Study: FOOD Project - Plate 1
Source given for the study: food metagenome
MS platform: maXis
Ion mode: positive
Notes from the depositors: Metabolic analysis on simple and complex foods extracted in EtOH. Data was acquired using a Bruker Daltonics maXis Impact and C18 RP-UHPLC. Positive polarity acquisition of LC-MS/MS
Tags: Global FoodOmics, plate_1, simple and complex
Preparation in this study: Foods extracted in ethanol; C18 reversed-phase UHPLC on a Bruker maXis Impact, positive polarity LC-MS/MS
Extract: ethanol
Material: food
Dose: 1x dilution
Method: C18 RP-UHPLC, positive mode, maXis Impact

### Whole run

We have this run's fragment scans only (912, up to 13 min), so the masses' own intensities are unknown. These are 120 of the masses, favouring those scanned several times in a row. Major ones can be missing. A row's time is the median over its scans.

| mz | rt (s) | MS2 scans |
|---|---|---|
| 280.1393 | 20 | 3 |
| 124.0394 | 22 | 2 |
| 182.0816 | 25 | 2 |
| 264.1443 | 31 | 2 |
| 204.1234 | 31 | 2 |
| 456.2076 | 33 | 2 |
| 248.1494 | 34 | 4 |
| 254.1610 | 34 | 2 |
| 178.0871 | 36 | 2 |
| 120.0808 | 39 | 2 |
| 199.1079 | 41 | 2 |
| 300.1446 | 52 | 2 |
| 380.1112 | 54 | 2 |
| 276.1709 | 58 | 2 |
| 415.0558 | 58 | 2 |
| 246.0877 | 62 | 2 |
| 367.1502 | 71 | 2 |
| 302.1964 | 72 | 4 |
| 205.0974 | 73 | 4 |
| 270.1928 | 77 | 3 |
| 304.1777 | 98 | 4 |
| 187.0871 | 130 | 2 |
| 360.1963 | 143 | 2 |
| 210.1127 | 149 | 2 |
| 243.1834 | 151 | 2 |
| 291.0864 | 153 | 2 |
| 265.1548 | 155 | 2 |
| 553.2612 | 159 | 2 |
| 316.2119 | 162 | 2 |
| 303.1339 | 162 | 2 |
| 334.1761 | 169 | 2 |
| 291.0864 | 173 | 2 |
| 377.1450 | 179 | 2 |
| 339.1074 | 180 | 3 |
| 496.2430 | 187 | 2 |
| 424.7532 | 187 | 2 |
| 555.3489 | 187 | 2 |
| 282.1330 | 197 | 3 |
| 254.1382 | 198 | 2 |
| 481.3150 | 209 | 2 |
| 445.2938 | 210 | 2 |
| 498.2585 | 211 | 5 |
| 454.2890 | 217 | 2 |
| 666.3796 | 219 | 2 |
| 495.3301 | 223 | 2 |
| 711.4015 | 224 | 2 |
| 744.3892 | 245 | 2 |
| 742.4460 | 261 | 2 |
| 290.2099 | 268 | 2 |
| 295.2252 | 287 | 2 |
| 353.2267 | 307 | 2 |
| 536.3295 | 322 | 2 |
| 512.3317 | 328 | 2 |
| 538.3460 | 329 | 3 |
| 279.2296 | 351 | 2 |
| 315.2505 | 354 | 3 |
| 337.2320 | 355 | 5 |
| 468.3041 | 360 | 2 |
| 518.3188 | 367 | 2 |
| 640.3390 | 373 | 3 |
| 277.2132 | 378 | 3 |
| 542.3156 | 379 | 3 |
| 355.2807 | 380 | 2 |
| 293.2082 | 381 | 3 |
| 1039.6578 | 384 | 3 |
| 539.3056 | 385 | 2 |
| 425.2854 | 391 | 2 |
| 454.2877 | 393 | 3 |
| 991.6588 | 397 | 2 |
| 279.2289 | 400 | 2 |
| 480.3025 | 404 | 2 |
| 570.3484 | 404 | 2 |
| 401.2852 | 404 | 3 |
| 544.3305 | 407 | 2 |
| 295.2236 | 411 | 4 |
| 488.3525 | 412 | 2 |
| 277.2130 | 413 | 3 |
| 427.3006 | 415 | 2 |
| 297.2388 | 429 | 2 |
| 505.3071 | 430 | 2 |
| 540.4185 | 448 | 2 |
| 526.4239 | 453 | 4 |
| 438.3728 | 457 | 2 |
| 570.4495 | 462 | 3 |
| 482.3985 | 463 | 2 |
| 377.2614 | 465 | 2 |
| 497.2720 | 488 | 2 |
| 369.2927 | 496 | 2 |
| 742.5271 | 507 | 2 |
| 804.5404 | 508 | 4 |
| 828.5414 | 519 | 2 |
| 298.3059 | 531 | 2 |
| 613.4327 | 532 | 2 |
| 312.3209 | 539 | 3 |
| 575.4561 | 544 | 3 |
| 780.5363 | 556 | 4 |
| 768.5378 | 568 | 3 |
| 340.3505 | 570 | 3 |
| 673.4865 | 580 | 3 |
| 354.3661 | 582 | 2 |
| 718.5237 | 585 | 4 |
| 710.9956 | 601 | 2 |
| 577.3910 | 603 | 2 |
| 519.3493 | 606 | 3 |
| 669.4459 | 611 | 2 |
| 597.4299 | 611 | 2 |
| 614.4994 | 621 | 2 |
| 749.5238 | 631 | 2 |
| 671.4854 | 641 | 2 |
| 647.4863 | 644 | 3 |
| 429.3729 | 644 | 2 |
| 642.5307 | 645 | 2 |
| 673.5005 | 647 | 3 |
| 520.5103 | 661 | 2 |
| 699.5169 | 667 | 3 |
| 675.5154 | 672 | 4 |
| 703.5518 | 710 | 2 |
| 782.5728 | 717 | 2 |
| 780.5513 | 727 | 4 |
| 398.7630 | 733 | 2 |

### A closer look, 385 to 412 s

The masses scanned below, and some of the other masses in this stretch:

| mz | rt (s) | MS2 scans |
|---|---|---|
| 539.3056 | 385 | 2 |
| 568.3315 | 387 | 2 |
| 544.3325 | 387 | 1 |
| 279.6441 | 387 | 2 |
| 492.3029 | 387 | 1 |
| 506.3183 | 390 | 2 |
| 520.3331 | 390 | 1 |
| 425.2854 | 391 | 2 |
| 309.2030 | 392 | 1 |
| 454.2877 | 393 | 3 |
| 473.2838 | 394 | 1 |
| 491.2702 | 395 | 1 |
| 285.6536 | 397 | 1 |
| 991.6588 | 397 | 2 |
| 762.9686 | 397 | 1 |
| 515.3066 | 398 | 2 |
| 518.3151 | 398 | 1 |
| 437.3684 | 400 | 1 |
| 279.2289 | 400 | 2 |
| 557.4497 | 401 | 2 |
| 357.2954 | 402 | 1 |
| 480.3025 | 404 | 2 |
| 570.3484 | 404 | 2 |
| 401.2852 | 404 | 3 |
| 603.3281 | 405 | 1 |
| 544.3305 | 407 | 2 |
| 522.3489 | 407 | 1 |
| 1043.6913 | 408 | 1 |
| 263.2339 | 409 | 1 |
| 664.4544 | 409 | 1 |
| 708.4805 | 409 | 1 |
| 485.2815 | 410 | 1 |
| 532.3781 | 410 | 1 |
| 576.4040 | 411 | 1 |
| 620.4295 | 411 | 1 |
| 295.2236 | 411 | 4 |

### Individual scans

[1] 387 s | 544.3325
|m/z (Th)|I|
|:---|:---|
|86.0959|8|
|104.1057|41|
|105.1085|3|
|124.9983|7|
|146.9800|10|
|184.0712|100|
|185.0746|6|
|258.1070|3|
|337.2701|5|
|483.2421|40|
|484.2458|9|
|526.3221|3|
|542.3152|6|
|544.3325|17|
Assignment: Likely the lipid LPC 20:4 (C28H50NO7P, [M+H]+).
Assigned peaks:
  m/z 86.0959 C5H12N+
  m/z 104.1057 C5H14NO+
  m/z 124.9983 C2H6O4P+
  m/z 184.0712 C5H15NO4P+
  m/z 337.2701 C21H37O3+
  m/z 544.3325 precursor

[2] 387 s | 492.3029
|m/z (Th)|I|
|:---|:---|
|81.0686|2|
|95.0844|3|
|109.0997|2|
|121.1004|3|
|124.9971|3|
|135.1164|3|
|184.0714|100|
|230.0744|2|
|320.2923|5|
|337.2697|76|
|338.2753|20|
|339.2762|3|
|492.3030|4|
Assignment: C24H47NO7P+; most likely C24H46NO7P as [M+H]+. No structure assigned. Class: Glycerophospholipids.
Assigned peaks:
  m/z 184.0714 C5H15NO4P+
  m/z 320.2923 C21H38NO+
  m/z 337.2697 C21H37O3+
  m/z 492.3030 precursor
Ranked candidates for C24H46NO7P [M+H]+:
  CCCCCC=CCC=CCCCCCCCC(=O)OCC(O)COP(=O)(O)OCCNC (in silico) (19%)
  not listed (81%)

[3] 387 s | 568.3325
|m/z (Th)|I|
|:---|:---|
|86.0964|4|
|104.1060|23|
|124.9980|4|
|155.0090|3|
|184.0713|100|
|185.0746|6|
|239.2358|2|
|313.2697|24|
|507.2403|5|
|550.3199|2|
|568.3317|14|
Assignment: A weak lead: LPC 22:6, C30H50NO7P, [M+H]+. This scan alone may not settle the call.
Assigned peaks:
  m/z 86.0964 C5H12N+
  m/z 104.1060 C5H14NO+
  m/z 184.0713 C5H15NO4P+
  m/z 313.2697 C19H37O3+

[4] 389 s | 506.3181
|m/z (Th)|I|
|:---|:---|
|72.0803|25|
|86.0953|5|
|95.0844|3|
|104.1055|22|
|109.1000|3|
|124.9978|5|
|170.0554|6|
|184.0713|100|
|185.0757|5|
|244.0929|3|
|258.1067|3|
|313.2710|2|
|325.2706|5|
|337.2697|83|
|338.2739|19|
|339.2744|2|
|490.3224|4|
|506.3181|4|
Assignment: C25H49NO7P+; most likely C25H48NO7P as [M+H]+. No structure assigned. Class: Glycerophospholipids.
Assigned peaks:
  m/z 72.0803 C4H10N+
  m/z 86.0953 C5H12N+
  m/z 104.1055 C5H14NO+
  m/z 124.9978 C2H6O4P+
  m/z 170.0554 C4H13NO4P+
  m/z 184.0713 C5H15NO4P+
  m/z 325.2706 C20H37O3+
  m/z 337.2697 C21H37O3+
  m/z 506.3181 precursor
Ranked candidates for C25H48NO7P [M+H]+:
  CCCCCC=CCC=CCCCCCCCC(=O)OCC(O)COP(=O)(O)OCCN(C)C (in silico) (19%)
  CCCCCC=CCC=CCCCCCCCC(=O)OC(CO)COP(=O)(O)OCCN(C)C (7%)
  not listed (74%)

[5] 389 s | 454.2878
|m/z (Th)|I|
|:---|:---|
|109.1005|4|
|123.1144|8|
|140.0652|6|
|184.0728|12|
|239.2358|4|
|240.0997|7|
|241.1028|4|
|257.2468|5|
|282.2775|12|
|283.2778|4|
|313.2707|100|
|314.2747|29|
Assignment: Tentative composition C21H45NO7P+. This scan alone may not settle the call.
Assigned peaks:
  m/z 109.1005 C8H13+
  m/z 184.0728 C5H15NO4P+
  m/z 239.2358 C16H31O+
  m/z 257.2468 C16H33O2+
  m/z 282.2775 C18H36NO+
  m/z 313.2707 C19H37O3+

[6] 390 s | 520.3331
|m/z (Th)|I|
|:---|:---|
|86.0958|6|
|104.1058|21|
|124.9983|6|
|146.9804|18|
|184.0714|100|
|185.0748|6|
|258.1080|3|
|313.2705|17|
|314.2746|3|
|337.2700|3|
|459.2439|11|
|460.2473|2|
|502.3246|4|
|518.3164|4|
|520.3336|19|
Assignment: A weak lead: LPC 18:2, C26H50NO7P, [M+H]+.
Assigned peaks:
  m/z 86.0958 C5H12N+
  m/z 104.1058 C5H14NO+
  m/z 124.9983 C2H6O4P+
  m/z 184.0714 C5H15NO4P+
  m/z 313.2705 C19H37O3+
  m/z 520.3336 precursor

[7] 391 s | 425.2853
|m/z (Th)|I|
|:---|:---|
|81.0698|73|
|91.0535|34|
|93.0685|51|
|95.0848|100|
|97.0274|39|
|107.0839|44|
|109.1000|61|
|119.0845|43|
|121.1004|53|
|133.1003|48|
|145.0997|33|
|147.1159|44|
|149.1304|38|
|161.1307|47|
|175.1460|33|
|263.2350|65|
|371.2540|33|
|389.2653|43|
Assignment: Composition C24H41O6+; not identified further.
Assigned peaks:
  m/z 81.0698 C6H9+
  m/z 91.0535 C7H7+
  m/z 93.0685 C7H9+
  m/z 95.0848 C7H11+
  m/z 97.0274 C5H5O2+
  m/z 107.0839 C8H11+
  m/z 109.1000 C8H13+
  m/z 119.0845 C9H11+
  m/z 121.1004 C9H13+
  m/z 133.1003 C10H13+
  m/z 145.0997 C11H13+
  m/z 147.1159 C11H15+
  m/z 149.1304 C11H17+
  m/z 161.1307 C12H17+
  m/z 175.1460 C13H19+
  m/z 263.2350 C18H31O+
  m/z 371.2540 C24H35O3+ loss of 3 H2O
  m/z 389.2653 C24H37O4+ loss of 2 H2O

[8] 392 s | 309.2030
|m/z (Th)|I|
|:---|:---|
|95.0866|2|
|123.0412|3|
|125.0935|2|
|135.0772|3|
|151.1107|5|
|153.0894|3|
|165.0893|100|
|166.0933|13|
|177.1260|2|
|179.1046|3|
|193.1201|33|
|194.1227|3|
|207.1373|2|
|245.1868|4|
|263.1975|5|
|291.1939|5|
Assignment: C18H29O4+; most likely C18H28O4 as [M+H]+. No structure assigned.
Assigned peaks:
  m/z 151.1107 C10H15O+
  m/z 165.0893 C10H13O2+
  m/z 193.1201 C12H17O2+
  m/z 263.1975 C17H27O2+ loss of CH2O2
  m/z 291.1939 C18H27O3+ loss of H2O

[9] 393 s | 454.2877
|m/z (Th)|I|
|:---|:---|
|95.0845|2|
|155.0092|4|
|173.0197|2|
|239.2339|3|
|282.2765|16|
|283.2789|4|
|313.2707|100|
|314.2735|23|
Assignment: C21H45NO7P+; most likely C21H44NO7P as [M+H]+. No structure assigned. This scan alone may not settle the call.
Assigned peaks:
  m/z 155.0092 C3H8O5P+
  m/z 282.2765 C18H36NO+
  m/z 313.2707 C19H37O3+

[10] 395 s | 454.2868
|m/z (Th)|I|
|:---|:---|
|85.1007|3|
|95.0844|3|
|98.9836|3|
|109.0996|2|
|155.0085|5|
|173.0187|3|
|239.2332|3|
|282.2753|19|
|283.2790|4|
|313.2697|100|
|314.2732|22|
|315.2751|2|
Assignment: C21H45NO7P+; most likely C21H44NO7P as [M+H]+. No structure assigned. This scan alone may not settle the call.
Assigned peaks:
  m/z 155.0085 C3H8O5P+
  m/z 282.2753 C18H36NO+
  m/z 313.2697 C19H37O3+

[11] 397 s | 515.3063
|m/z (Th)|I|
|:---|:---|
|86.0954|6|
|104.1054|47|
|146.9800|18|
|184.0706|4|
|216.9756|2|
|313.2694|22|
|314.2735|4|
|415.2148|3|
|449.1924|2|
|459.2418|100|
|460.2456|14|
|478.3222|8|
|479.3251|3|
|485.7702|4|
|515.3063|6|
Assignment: Tentative composition C22H48N2O9P+. Another ion of the same compound would help confirm this.
Assigned peaks:
  m/z 86.0954 C5H12N+
  m/z 104.1054 C5H14NO+
  m/z 184.0706 C5H15NO4P+
  m/z 313.2694 C19H37O3+
  m/z 459.2418 C18H40N2O9P+ loss of C4H8
  m/z 515.3063 precursor

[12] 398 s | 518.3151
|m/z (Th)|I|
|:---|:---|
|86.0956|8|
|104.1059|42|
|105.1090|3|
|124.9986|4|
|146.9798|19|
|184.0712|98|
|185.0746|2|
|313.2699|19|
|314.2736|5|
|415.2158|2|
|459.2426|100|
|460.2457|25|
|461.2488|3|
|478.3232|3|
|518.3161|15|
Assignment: Tentative composition C24H50NNaO7P+. This scan alone may not settle the call.
Assigned peaks:
  m/z 86.0956 C5H12N+
  m/z 104.1059 C5H14NO+
  m/z 313.2699 C19H37O3+
  m/z 459.2426 C21H41NaO7P+ loss of C3H9N
  m/z 518.3161 precursor

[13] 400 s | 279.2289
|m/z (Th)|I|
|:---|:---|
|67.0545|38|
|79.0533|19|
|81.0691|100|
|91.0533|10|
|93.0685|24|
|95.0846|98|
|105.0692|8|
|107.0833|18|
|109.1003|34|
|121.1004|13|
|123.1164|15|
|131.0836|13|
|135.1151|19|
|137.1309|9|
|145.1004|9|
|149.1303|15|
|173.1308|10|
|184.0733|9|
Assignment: Tentative composition C18H31O2+. This scan alone may not settle the call.
Assigned peaks:
  m/z 67.0545 C5H7+
  m/z 79.0533 C6H7+
  m/z 81.0691 C6H9+
  m/z 91.0533 C7H7+
  m/z 93.0685 C7H9+
  m/z 95.0846 C7H11+
  m/z 105.0692 C8H9+
  m/z 107.0833 C8H11+
  m/z 109.1003 C8H13+
  m/z 121.1004 C9H13+
  m/z 123.1164 C9H15+
  m/z 131.0836 C10H11+
  m/z 135.1151 C10H15+
  m/z 137.1309 C10H17+
  m/z 145.1004 C11H13+
  m/z 149.1303 C11H17+

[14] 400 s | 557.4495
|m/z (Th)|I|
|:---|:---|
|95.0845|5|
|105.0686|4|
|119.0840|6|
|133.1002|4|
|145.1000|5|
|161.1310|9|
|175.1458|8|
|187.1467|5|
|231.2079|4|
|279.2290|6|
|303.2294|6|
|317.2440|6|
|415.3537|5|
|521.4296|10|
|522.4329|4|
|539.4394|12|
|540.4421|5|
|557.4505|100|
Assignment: Tentative composition C36H61O4+. This scan alone may not settle the call.
Assigned peaks:
  m/z 95.0845 C7H11+
  m/z 105.0686 C8H9+
  m/z 119.0840 C9H11+
  m/z 133.1002 C10H13+
  m/z 145.1000 C11H13+
  m/z 161.1310 C12H17+
  m/z 175.1458 C13H19+
  m/z 187.1467 C14H19+
  m/z 231.2079 C17H27+
  m/z 279.2290 C18H31O2+
  m/z 303.2294 C20H31O2+
  m/z 317.2440 C21H33O2+
  m/z 415.3537 C28H47O2+
  m/z 521.4296 C36H57O2+ loss of 2 H2O
  m/z 539.4394 C36H59O3+ loss of H2O
  m/z 557.4505 precursor

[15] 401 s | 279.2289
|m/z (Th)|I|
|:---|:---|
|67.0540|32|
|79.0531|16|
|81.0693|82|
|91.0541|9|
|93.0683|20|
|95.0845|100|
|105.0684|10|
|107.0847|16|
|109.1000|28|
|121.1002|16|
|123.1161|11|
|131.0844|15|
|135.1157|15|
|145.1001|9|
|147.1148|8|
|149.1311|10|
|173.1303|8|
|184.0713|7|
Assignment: Tentative composition C18H31O2+. This scan alone may not settle the call.
Assigned peaks:
  m/z 67.0540 C5H7+
  m/z 79.0531 C6H7+
  m/z 81.0693 C6H9+
  m/z 91.0541 C7H7+
  m/z 93.0683 C7H9+
  m/z 95.0845 C7H11+
  m/z 105.0684 C8H9+
  m/z 107.0847 C8H11+
  m/z 109.1000 C8H13+
  m/z 121.1002 C9H13+
  m/z 123.1161 C9H15+
  m/z 131.0844 C10H11+
  m/z 135.1157 C10H15+
  m/z 145.1001 C11H13+
  m/z 147.1148 C11H15+
  m/z 149.1311 C11H17+

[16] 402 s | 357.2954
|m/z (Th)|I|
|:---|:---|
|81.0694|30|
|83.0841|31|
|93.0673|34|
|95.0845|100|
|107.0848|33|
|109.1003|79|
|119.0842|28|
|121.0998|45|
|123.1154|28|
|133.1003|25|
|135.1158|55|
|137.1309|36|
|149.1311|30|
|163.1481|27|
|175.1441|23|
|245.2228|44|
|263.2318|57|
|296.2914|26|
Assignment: Tentative composition C21H41O4+. This scan alone may not settle the call.
Assigned peaks:
  m/z 81.0694 C6H9+
  m/z 83.0841 C6H11+
  m/z 95.0845 C7H11+
  m/z 107.0848 C8H11+
  m/z 109.1003 C8H13+
  m/z 119.0842 C9H11+
  m/z 121.0998 C9H13+
  m/z 123.1154 C9H15+
  m/z 133.1003 C10H13+
  m/z 135.1158 C10H15+
  m/z 137.1309 C10H17+
  m/z 149.1311 C11H17+
  m/z 163.1481 C12H19+
  m/z 245.2228 C18H29+

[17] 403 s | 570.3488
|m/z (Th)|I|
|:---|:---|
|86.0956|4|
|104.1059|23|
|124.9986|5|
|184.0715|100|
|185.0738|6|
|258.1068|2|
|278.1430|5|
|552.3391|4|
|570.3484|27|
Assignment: Likely the lipid LPC 22:5 (C30H52NO7P, [M+H]+).
Assigned peaks:
  m/z 86.0956 C5H12N+
  m/z 104.1059 C5H14NO+
  m/z 124.9986 C2H6O4P+
  m/z 184.0715 C5H15NO4P+
  m/z 570.3484 precursor

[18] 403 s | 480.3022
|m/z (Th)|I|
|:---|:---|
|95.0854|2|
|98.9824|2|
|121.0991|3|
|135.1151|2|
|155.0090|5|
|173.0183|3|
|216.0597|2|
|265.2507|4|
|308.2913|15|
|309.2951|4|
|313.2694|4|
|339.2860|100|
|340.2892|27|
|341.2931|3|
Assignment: C23H47NO7P+; most likely C23H46NO7P as [M+H]+. No structure assigned. Class: Glycerophospholipids.
Assigned peaks:
  m/z 155.0090 C3H8O5P+
  m/z 265.2507 C18H33O+
  m/z 308.2913 C20H38NO+
  m/z 339.2860 C21H39O3+

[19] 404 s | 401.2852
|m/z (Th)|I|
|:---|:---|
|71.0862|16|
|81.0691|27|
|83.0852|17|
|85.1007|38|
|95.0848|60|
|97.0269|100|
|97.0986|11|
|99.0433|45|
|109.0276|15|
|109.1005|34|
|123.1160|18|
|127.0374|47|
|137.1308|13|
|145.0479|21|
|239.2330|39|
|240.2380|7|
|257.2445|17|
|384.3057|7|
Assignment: Composition C22H41O6+; not identified further.
Assigned peaks:
  m/z 71.0862 C5H11+
  m/z 81.0691 C6H9+
  m/z 83.0852 C6H11+
  m/z 85.1007 C6H13+
  m/z 95.0848 C7H11+
  m/z 97.0269 C5H5O2+
  m/z 99.0433 C5H7O2+
  m/z 109.0276 C6H5O2+
  m/z 109.1005 C8H13+
  m/z 123.1160 C9H15+
  m/z 127.0374 C6H7O3+
  m/z 137.1308 C10H17+
  m/z 145.0479 C6H9O4+
  m/z 257.2445 C16H33O2+

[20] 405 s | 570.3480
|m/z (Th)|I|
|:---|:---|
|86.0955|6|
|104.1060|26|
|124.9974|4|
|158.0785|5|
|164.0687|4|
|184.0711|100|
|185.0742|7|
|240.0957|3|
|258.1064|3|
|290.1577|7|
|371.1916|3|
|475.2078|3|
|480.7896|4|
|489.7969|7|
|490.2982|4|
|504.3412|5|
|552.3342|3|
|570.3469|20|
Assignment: Tentative composition C30H53NO7P+.
Assigned peaks:
  m/z 86.0955 C5H12N+
  m/z 104.1060 C5H14NO+
  m/z 164.0687 C9H10NO2+
  m/z 184.0711 C5H15NO4P+
  m/z 504.3412 C26H51NO6P+ loss of C4H2O
  m/z 570.3469 precursor

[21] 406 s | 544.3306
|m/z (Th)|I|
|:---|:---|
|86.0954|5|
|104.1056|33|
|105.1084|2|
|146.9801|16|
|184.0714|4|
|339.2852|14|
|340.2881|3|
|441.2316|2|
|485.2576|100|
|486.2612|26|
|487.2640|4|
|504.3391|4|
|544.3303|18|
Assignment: C26H52NNaO7P+; most likely C26H52NO7P as [M+Na]+. No structure assigned. This scan alone may not settle the call.
Assigned peaks:
  m/z 86.0954 C5H12N+
  m/z 104.1056 C5H14NO+
  m/z 146.9801 C2H5NaO4P+
  m/z 485.2576 C23H43NaO7P+ loss of C3H9N

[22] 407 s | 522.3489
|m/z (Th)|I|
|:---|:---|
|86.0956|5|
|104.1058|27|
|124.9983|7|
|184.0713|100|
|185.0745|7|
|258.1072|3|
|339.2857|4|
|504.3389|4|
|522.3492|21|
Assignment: Appears at about the same time as scan 21, and together they fit one molecule, C26H52NO7P, as [M+Na]+ there and [M+H]+ here. The ion is then C26H53NO7P+.
Assigned peaks:
  m/z 86.0956 C5H12N+
  m/z 104.1058 C5H14NO+
  m/z 124.9983 C2H6O4P+
  m/z 184.0713 C5H15NO4P+
  m/z 339.2857 C21H39O3+
  m/z 504.3389 C26H51NO6P+ loss of H2O
  m/z 522.3492 precursor

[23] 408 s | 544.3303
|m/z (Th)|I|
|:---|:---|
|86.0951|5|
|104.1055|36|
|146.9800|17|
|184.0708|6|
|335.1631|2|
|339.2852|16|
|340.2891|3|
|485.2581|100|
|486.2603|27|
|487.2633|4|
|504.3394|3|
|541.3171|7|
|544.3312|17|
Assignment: C26H52NNaO7P+; most likely C26H52NO7P as [M+Na]+. No structure assigned. This scan alone may not settle the call.
Assigned peaks:
  m/z 86.0951 C5H12N+
  m/z 104.1055 C5H14NO+
  m/z 146.9800 C2H5NaO4P+
  m/z 485.2581 C23H43NaO7P+ loss of C3H9N
  m/z 544.3312 precursor

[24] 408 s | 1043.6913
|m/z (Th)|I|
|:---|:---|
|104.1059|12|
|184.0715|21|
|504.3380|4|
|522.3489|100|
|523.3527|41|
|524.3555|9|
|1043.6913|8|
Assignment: Elutes with scan 21, and the two masses fit one molecule, C26H52NO7P, as [M+Na]+ there and [2M+H]+ here. That would make the ion C52H105N2O14P2+.

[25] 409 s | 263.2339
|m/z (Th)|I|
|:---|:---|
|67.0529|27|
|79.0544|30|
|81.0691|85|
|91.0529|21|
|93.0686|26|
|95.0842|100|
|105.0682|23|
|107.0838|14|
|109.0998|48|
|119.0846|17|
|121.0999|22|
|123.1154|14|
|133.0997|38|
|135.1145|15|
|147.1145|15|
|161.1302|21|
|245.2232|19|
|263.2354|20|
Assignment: Composition C18H31O+; not identified further. Class: Fatty Acyls.
Assigned peaks:
  m/z 67.0529 C5H7+
  m/z 79.0544 C6H7+
  m/z 81.0691 C6H9+
  m/z 91.0529 C7H7+
  m/z 93.0686 C7H9+
  m/z 95.0842 C7H11+
  m/z 105.0682 C8H9+
  m/z 107.0838 C8H11+
  m/z 109.0998 C8H13+
  m/z 119.0846 C9H11+
  m/z 121.0999 C9H13+
  m/z 123.1154 C9H15+
  m/z 133.0997 C10H13+
  m/z 135.1145 C10H15+
  m/z 147.1145 C11H15+
  m/z 161.1302 C12H17+
  m/z 245.2232 C18H29+ loss of H2O
  m/z 263.2354 precursor

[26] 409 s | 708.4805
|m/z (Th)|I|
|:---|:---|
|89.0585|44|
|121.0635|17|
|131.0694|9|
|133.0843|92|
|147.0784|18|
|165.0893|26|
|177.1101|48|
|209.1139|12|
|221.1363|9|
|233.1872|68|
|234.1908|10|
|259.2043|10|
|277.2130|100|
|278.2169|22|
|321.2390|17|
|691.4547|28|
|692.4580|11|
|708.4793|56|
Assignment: C36H70NO12+; most likely C36H66O12 as [M+NH4]+. No structure assigned.
Assigned peaks:
  m/z 89.0585 C4H9O2+
  m/z 121.0635 C8H9O+
  m/z 131.0694 C6H11O3+
  m/z 133.0843 C6H13O3+
  m/z 147.0784 C10H11O+
  m/z 165.0893 C10H13O2+
  m/z 177.1101 C8H17O4+
  m/z 221.1363 C10H21O5+
  m/z 233.1872 C16H25O+
  m/z 259.2043 C18H27O+
  m/z 277.2130 C18H29O2+
  m/z 321.2390 C20H33O3+
  m/z 691.4547 C36H67O12+ loss of NH3
  m/z 708.4793 precursor
Ranked candidates for C36H66O12 [M+NH4]+:
  Octoxynol-11, CC(C)(C)CC(C)(C)c1ccc(OCCOCCOCCOCCOCCOCCOCCOCCOCCOCCOCCO)cc1 (51%)
  CCCCCCCCc1ccc(OCCOCCOCCOCCOCCOCCOCCOCCOCCOCCOCCO)cc1 (11%)
  not listed (38%)

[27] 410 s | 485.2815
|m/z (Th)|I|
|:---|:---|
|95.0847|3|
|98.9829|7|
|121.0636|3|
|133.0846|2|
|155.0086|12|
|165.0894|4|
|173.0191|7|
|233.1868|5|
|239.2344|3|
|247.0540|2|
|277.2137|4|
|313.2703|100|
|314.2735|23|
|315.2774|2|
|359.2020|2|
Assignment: Likely the lipid LPG 16:0 (C22H45O9P, [M+H]+).
Assigned peaks:
  m/z 98.9829 H4O4P+
  m/z 155.0086 C3H8O5P+
  m/z 173.0191 C3H10O6P+
  m/z 233.1868 C16H25O+
  m/z 313.2703 C19H37O3+

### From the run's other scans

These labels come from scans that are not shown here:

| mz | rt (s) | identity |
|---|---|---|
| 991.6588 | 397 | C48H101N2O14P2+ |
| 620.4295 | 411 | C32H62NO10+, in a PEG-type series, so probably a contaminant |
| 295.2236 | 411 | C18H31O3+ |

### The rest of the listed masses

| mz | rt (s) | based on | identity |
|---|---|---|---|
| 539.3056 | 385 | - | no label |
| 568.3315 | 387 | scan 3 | tentatively LPC 22:6, C30H50NO7P [M+H]+ |
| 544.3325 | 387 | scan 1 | likely LPC 20:4, C28H50NO7P [M+H]+ |
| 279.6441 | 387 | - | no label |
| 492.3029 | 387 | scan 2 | probably C24H46NO7P [M+H]+ |
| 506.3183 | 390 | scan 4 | probably C25H48NO7P [M+H]+ |
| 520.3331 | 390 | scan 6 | tentatively LPC 18:2, C26H50NO7P [M+H]+ |
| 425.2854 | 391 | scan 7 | C24H41O6+ |
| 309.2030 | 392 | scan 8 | probably C18H28O4 [M+H]+ |
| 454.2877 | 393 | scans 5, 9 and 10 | probably C21H44NO7P [M+H]+ |
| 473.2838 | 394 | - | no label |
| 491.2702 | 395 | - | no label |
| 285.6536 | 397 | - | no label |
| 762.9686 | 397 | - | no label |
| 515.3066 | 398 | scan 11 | tentatively C22H48N2O9P+ |
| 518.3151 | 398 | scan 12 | tentatively C24H50NNaO7P+ |
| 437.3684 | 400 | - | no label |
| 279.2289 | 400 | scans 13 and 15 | tentatively C18H31O2+ |
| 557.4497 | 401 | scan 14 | tentatively C36H61O4+ |
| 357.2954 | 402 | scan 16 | tentatively C21H41O4+ |
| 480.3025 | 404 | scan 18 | probably C23H46NO7P [M+H]+ |
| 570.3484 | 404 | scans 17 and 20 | likely LPC 22:5, C30H52NO7P [M+H]+ |
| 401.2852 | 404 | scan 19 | C22H41O6+ |
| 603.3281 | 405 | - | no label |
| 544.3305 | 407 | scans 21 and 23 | probably C26H52NO7P [M+Na]+ |
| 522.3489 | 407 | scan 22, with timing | probably [M+H]+ of the molecule that gives 544.3305 (C26H52NO7P) |
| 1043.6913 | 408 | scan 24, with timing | probably [2M+H]+ of the molecule that gives 544.3305 (C26H52NO7P) |
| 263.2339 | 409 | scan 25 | C18H31O+ |
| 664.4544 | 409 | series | likely an ethoxylated polymer, one of a series with steps of C2H4O |
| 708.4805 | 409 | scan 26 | probably C36H66O12 [M+NH4]+, in a PEG-type series, so probably a contaminant |
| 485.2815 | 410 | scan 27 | likely LPG 16:0, C22H45O9P [M+H]+ |
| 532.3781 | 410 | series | likely an ethoxylated polymer, one of a series with steps of C2H4O |
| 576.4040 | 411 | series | likely an ethoxylated polymer, one of a series with steps of C2H4O |

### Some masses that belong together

- At 407 s, 3 masses probably come from one molecule, C26H52NO7P: 544.3305 [M+Na]+, 522.3489 [M+H]+ and 1043.6913 [2M+H]+.